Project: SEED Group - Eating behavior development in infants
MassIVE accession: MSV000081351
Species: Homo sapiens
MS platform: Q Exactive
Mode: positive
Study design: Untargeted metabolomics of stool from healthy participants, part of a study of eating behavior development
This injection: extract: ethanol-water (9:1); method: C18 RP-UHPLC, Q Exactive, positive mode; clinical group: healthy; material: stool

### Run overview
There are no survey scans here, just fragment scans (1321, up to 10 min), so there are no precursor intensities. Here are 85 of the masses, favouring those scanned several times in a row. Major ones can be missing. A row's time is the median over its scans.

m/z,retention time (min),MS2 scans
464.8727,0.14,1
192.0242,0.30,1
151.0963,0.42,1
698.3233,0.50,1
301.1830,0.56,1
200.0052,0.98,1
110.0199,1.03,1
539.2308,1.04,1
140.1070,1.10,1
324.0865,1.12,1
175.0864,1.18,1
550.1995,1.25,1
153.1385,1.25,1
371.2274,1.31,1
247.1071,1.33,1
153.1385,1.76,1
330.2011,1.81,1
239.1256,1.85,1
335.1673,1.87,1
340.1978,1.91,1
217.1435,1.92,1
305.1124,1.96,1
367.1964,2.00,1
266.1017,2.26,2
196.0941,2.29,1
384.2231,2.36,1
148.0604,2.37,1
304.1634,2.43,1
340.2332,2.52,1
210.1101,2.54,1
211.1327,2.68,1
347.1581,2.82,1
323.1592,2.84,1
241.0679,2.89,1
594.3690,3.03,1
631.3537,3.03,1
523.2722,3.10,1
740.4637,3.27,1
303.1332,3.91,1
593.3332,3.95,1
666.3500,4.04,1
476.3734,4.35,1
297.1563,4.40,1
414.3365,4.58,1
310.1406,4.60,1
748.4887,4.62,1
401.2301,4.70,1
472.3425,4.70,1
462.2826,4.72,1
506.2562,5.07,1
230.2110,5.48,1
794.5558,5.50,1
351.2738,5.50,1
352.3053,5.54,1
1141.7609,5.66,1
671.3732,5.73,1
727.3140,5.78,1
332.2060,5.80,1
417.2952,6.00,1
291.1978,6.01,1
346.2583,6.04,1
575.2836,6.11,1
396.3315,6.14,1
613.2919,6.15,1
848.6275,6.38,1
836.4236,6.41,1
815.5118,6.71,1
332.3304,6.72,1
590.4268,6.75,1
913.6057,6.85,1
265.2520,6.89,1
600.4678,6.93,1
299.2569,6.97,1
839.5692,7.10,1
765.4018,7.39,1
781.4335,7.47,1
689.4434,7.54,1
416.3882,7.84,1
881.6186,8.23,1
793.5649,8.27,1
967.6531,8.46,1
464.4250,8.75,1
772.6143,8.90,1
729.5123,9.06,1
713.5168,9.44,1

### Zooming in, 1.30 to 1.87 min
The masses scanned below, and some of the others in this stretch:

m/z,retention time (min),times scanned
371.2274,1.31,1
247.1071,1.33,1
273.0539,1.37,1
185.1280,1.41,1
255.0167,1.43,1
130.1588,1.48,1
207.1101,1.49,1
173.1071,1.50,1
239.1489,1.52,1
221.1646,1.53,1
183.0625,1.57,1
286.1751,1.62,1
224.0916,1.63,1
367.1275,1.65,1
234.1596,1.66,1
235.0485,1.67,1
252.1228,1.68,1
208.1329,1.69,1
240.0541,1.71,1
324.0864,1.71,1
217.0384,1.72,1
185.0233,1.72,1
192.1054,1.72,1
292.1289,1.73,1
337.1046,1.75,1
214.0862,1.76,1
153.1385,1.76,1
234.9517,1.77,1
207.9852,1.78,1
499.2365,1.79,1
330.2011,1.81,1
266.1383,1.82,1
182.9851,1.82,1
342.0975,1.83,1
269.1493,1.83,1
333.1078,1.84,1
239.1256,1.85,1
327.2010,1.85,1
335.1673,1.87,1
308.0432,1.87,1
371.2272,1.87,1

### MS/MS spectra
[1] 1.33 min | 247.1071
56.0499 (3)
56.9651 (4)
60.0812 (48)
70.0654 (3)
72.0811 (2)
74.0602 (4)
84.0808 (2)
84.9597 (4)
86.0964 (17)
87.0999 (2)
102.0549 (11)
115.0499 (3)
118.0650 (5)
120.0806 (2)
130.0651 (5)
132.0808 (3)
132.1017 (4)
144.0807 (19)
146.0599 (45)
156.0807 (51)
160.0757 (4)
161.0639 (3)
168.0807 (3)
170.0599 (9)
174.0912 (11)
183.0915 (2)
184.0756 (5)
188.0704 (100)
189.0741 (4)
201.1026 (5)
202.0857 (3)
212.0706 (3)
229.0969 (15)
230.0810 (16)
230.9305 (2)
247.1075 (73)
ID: Ion C13H15N2O3+, likely [M+H]+ of C13H14N2O3; structure open. Estimated probability 0.80.
Peak formulas, by exact mass:
  60.0812: C3H10N+
  102.0549: C4H8NO2+
  118.0650: C8H8N+
  130.0651: C9H8N+
  144.0807: C10H10N+
  146.0599: C9H8NO+
  156.0807: C11H10N+ (C2H5NO3 lost)
  170.0599: C11H8NO+ (C2H7NO2 lost)
  174.0912: C11H12NO+ (C2H3NO2 lost)
  184.0756: C12H10NO+ (CH5NO2 lost)
  188.0704: C11H10NO2+ (C2H5NO lost)
  201.1026: C12H13N2O+ (CH2O2 lost)
  229.0969: C13H13N2O2+ (H2O lost)
  230.0810: C13H12NO3+ (NH3 lost)
  247.1075: precursor

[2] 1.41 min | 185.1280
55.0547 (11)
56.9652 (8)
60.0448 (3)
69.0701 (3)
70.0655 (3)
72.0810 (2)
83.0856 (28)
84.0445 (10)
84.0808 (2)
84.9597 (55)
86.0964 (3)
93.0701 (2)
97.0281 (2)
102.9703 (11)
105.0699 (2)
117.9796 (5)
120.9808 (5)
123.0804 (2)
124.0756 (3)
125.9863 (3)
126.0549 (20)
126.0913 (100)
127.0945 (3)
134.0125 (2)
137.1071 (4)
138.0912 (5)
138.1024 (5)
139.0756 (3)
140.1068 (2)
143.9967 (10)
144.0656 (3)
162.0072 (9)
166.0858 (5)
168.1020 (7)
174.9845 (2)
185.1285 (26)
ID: The ion is C9H17N2O2+. This ion alone may not settle the call. Estimated probability 0.91.
Peak formulas, by exact mass:
  55.0547: C4H7+
  83.0856: C6H11+
  84.0445: C4H6NO+
  126.0549: C6H8NO2+ (C3H9N lost)
  126.0913: C7H12NO+ (C2H5NO lost)
  137.1071: C8H13N2+ (CH4O2 lost)
  138.0912: C8H12NO+ (CH5NO lost)
  168.1020: C9H14NO2+ (NH3 lost)
  185.1285: precursor

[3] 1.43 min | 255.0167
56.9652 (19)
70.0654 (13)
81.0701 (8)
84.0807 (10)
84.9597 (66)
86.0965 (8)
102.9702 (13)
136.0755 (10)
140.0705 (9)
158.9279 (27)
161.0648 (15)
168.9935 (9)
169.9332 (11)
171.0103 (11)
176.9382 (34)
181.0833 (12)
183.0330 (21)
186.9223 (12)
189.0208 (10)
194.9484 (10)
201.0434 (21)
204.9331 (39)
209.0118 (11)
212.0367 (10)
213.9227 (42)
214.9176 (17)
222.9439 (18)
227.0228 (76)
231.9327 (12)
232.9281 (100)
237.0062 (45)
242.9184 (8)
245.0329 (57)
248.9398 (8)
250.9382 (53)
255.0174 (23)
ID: Likely calcium adduct ion: CaC6H14NO5Cl+. Estimated probability 0.63.

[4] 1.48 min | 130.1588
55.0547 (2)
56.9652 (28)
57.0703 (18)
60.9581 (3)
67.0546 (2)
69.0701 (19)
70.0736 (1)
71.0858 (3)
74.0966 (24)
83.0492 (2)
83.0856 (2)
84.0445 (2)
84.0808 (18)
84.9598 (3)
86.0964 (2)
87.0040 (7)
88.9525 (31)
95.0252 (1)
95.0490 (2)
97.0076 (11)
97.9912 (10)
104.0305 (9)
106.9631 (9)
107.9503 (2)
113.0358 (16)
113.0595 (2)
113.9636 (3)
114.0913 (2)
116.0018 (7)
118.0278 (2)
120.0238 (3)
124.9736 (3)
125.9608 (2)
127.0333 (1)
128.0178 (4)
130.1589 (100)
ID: The ion is C8H20N+.

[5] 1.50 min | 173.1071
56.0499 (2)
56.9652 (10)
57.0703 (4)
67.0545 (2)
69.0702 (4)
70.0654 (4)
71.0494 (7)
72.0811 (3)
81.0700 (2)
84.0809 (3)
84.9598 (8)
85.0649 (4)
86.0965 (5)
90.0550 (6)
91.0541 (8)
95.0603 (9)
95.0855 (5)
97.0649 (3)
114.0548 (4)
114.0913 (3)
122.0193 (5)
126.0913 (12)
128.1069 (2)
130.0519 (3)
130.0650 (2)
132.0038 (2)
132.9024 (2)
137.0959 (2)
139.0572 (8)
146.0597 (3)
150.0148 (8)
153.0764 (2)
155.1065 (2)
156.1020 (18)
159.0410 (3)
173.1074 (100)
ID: Tentative composition C11H13N2+. This ion alone may not settle the call.

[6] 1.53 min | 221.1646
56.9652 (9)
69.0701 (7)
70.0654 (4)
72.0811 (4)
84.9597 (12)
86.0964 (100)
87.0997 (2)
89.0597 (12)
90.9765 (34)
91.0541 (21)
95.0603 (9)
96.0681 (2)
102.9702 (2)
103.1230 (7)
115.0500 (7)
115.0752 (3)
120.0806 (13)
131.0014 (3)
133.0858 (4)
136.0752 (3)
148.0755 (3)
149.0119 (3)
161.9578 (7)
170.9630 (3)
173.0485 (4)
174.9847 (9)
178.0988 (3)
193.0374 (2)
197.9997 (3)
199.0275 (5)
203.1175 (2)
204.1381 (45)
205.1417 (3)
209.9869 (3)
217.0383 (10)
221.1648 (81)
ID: Ion C13H21N2O+, likely [M+H]+ of C13H20N2O; structure open. Estimated probability 0.96.
Peak formulas, by exact mass:
  69.0701: C5H9+
  86.0964: C5H12N+
  91.0541: C7H7+
  95.0603: C5H7N2+
  103.1230: C5H15N2+
  120.0806: C8H10N+
  204.1381: C13H18NO+ (NH3 lost)
  221.1648: precursor
Chance of each structure for C13H20N2O [M+H]+:
  N-(5-aminopentyl)-2-phenylacetamide, NCCCCCNC(=O)Cc1ccccc1 (in silico) 22%
  not listed 78%

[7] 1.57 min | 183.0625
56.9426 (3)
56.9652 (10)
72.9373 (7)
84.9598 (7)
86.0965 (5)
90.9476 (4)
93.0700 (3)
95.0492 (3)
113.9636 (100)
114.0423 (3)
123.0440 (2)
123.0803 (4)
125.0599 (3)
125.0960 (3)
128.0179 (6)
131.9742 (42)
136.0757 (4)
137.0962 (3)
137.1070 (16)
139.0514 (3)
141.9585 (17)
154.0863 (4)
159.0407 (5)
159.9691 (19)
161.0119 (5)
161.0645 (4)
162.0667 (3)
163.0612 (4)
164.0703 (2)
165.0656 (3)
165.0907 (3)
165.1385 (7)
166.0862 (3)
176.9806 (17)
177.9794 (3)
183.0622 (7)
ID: Tentative composition C7H12NaO4+. This ion alone may not settle the call. Some main peaks are unassigned, so the spectrum may be mixed.

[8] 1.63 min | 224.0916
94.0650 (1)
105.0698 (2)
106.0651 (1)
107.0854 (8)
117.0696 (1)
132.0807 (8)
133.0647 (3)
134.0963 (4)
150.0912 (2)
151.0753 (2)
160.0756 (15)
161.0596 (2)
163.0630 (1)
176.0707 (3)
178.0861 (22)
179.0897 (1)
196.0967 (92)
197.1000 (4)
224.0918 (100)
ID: Ion C11H14NO4+, likely [M+H]+ of C11H13NO4; structure open. Estimated probability 0.86.
Peak formulas, by exact mass:
  107.0854: C8H11+
  132.0807: C9H10N+ (C2H4O4 lost)
  134.0963: C9H12N+ (C2H2O4 lost)
  160.0756: C10H10NO+ (CH2O2 + H2O lost)
  178.0861: C10H12NO2+ (CH2O2 lost)
  196.0967: C10H14NO3+ (CO lost)
  224.0918: precursor

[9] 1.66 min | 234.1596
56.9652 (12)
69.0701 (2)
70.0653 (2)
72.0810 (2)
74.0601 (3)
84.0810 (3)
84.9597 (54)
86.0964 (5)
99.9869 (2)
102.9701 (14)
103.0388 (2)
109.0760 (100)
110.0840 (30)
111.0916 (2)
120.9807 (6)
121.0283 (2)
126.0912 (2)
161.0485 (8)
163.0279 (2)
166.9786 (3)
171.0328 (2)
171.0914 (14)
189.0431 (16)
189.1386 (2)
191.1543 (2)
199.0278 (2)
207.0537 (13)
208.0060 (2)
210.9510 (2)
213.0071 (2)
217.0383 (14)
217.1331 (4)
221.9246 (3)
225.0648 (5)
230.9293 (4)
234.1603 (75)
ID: Tentative composition C13H20N3O+. Estimated probability 0.59.
Peak formulas, by exact mass:
  86.0964: C5H12N+
  109.0760: C6H9N2+
  171.0914: C11H11N2+
  217.1331: C13H17N2O+ (NH3 lost)
  234.1603: precursor

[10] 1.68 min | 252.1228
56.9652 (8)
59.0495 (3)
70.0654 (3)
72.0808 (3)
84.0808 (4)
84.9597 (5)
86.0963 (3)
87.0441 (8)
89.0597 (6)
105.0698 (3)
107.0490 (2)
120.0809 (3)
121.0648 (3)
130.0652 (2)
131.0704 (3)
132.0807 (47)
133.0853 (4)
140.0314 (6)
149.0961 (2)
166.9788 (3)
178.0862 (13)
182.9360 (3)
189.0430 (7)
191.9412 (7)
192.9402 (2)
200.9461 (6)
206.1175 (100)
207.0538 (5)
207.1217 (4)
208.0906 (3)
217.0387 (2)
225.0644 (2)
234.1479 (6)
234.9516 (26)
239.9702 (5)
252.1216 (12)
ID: Ion C13H18NO4+, likely [M+H]+ of C13H17NO4; structure open. Estimated probability 0.98.
Peak formulas, by exact mass:
  87.0441: C4H7O2+
  89.0597: C4H9O2+
  132.0807: C9H10N+
  178.0862: C10H12NO2+ (C3H6O2 lost)
  206.1175: C12H16NO2+ (CH2O2 lost)
  252.1216: precursor

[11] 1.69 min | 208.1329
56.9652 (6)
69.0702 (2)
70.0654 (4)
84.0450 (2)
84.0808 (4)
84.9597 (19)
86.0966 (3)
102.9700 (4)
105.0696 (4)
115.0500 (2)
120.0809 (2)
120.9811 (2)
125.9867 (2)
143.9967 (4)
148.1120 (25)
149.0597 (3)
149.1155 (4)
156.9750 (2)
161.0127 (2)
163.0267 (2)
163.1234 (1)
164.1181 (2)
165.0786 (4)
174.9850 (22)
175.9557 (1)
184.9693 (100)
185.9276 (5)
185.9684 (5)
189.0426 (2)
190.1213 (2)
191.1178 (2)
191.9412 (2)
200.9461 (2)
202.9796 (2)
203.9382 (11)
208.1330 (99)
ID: Tentative composition C12H18NO2+. Some main peaks are unassigned, so the spectrum may be mixed.

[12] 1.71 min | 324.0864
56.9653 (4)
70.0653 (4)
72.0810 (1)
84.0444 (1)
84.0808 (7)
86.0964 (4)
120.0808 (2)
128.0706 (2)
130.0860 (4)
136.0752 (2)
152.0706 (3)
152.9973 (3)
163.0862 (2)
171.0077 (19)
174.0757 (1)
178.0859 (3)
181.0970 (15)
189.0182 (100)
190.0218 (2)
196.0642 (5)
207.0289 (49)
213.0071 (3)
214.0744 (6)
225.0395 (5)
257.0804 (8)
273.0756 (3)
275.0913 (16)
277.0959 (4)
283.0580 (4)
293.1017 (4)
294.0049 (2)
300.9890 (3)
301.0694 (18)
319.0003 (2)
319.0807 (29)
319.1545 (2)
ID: Tentative composition C18H14NO5+. Estimated probability 0.59.
Peak formulas, by exact mass:
  207.0289: C10H7O5+
  257.0804: C15H13O4+ (C3HNO lost)

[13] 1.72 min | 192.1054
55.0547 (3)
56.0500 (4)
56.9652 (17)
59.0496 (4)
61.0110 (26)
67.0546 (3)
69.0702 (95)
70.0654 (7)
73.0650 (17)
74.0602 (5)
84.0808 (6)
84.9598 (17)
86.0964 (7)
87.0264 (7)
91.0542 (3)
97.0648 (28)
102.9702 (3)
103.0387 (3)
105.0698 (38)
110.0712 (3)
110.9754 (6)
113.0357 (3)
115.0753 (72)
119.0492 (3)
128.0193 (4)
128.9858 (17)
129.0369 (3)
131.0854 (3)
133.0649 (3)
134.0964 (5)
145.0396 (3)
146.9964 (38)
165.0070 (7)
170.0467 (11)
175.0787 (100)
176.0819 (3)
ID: Tentative composition C8H18NO2S+. Estimated probability 0.77.
Peak formulas, by exact mass:
  56.0500: C3H6N+
  61.0110: C2H5S+
  69.0702: C5H9+
  70.0654: C4H8N+
  73.0650: C4H9O+
  74.0602: C3H8NO+
  84.0808: C5H10N+
  86.0964: C5H12N+
  87.0264: C4H7S+
  97.0648: C6H9O+
  105.0698: C8H9+
  115.0753: C6H11O2+ (C2H7NS lost)
  175.0787: C8H15O2S+ (NH3 lost)

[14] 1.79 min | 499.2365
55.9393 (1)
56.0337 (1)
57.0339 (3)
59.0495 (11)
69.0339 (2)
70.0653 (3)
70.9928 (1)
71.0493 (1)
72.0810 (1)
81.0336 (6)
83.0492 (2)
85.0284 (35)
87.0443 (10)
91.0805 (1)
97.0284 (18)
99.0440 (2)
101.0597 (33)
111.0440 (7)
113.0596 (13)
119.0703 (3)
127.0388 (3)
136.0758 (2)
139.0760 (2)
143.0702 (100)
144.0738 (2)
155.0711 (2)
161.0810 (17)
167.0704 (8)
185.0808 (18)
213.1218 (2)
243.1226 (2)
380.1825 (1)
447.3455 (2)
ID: The ion is C21H39O13+. Estimated probability 0.94.
Peak formulas, by exact mass:
  59.0495: C3H7O+
  81.0336: C5H5O+
  85.0284: C4H5O2+
  87.0443: C4H7O2+
  97.0284: C5H5O2+
  101.0597: C5H9O2+
  111.0440: C6H7O2+
  113.0596: C6H9O2+
  143.0702: C7H11O3+
  161.0810: C7H13O4+
  167.0704: C9H11O3+
  185.0808: C9H13O4+

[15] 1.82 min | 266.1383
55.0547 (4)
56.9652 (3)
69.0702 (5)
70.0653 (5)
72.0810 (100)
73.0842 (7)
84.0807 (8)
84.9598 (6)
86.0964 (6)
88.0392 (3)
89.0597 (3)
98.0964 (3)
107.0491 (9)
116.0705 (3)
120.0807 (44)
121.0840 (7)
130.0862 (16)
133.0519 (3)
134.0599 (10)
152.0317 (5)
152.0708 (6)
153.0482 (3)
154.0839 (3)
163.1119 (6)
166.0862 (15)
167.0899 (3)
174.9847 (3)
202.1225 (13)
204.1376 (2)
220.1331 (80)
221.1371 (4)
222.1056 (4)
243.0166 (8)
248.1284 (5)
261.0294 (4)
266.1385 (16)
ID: The ion is C14H20NO4+. Estimated probability 0.99.
Peak formulas, by exact mass:
  55.0547: C4H7+
  69.0702: C5H9+
  70.0653: C4H8N+
  72.0810: C4H10N+
  84.0807: C5H10N+
  86.0964: C5H12N+
  107.0491: C7H7O+
  120.0807: C8H10N+
  130.0862: C6H12NO2+
  134.0599: C8H8NO+
  152.0708: C8H10NO2+
  163.1119: C11H15O+
  166.0862: C9H12NO2+
  202.1225: C13H16NO+ (CH2O2 + H2O lost)
  220.1331: C13H18NO2+ (CH2O2 lost)
  248.1284: C14H18NO3+ (H2O lost)
  266.1385: precursor

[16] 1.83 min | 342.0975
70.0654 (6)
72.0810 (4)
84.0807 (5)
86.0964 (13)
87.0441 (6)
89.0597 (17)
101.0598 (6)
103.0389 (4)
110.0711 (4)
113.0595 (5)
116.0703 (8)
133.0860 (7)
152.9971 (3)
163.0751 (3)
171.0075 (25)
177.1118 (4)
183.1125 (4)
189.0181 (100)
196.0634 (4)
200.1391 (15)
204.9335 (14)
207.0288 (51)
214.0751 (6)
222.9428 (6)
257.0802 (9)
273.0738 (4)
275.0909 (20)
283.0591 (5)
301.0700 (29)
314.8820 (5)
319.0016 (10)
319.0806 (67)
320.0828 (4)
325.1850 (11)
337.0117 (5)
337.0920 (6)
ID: By mass alone: 116.0703 C5H10NO2+, 101.0598 C5H9O2+, 89.0597 C4H9O2+, 87.0441 C4H7O2+, 86.0964 C5H12N+, 70.0654 C4H8N+. Commonly read as 89.0597 (polyethylene glycol unit), though other structures fit.

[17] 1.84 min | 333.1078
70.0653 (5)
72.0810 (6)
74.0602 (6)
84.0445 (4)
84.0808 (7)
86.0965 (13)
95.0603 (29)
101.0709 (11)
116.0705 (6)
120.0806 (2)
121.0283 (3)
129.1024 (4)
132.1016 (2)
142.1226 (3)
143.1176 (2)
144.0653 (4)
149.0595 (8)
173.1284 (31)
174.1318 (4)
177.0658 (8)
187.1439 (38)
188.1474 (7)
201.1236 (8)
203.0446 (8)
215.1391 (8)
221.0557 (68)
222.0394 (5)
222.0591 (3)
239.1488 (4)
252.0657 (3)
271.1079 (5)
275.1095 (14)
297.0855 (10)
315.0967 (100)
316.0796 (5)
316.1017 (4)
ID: Neutral losses: H2O to 315.0967. By mass alone: 116.0705 C5H10NO2+, 101.0709 C4H9N2O+, 95.0603 C5H7N2+, 86.0965 C5H12N+, 84.0808 C5H10N+, 74.0602 C3H8NO+, 72.0810 C4H10N+.

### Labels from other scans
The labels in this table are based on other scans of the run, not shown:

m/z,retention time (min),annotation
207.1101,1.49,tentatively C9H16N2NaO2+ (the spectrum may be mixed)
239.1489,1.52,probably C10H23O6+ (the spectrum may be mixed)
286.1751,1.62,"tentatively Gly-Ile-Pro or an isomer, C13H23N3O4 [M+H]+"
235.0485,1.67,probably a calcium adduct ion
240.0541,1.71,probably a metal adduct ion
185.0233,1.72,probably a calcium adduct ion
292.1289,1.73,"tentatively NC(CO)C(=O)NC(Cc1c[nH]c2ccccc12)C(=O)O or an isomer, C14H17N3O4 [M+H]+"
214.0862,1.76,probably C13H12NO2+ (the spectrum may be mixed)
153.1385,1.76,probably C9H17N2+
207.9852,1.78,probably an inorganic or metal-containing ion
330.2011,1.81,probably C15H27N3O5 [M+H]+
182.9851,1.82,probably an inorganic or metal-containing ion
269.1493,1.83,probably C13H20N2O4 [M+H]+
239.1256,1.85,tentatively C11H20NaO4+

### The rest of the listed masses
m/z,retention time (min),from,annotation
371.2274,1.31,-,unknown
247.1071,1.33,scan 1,probably C13H14N2O3 [M+H]+
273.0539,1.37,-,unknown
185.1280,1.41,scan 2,probably C9H17N2O2+
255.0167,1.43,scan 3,probably a calcium adduct ion
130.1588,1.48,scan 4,probably C8H20N+
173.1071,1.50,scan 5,tentatively C11H13N2+
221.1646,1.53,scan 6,probably C13H20N2O [M+H]+
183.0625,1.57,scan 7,tentatively C7H12NaO4+ (the spectrum may be mixed)
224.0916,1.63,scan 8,probably C11H13NO4 [M+H]+
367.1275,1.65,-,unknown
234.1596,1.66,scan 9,tentatively C13H20N3O+
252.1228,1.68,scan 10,probably C13H17NO4 [M+H]+
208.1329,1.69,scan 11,tentatively C12H18NO2+ (the spectrum may be mixed)
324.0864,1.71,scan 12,tentatively C18H14NO5+
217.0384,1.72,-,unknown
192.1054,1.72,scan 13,tentatively C8H18NO2S+
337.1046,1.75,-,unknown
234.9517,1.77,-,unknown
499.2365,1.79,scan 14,C21H39O13+
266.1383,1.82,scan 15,C14H20NO4+
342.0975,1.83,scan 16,unknown
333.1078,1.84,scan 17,unknown
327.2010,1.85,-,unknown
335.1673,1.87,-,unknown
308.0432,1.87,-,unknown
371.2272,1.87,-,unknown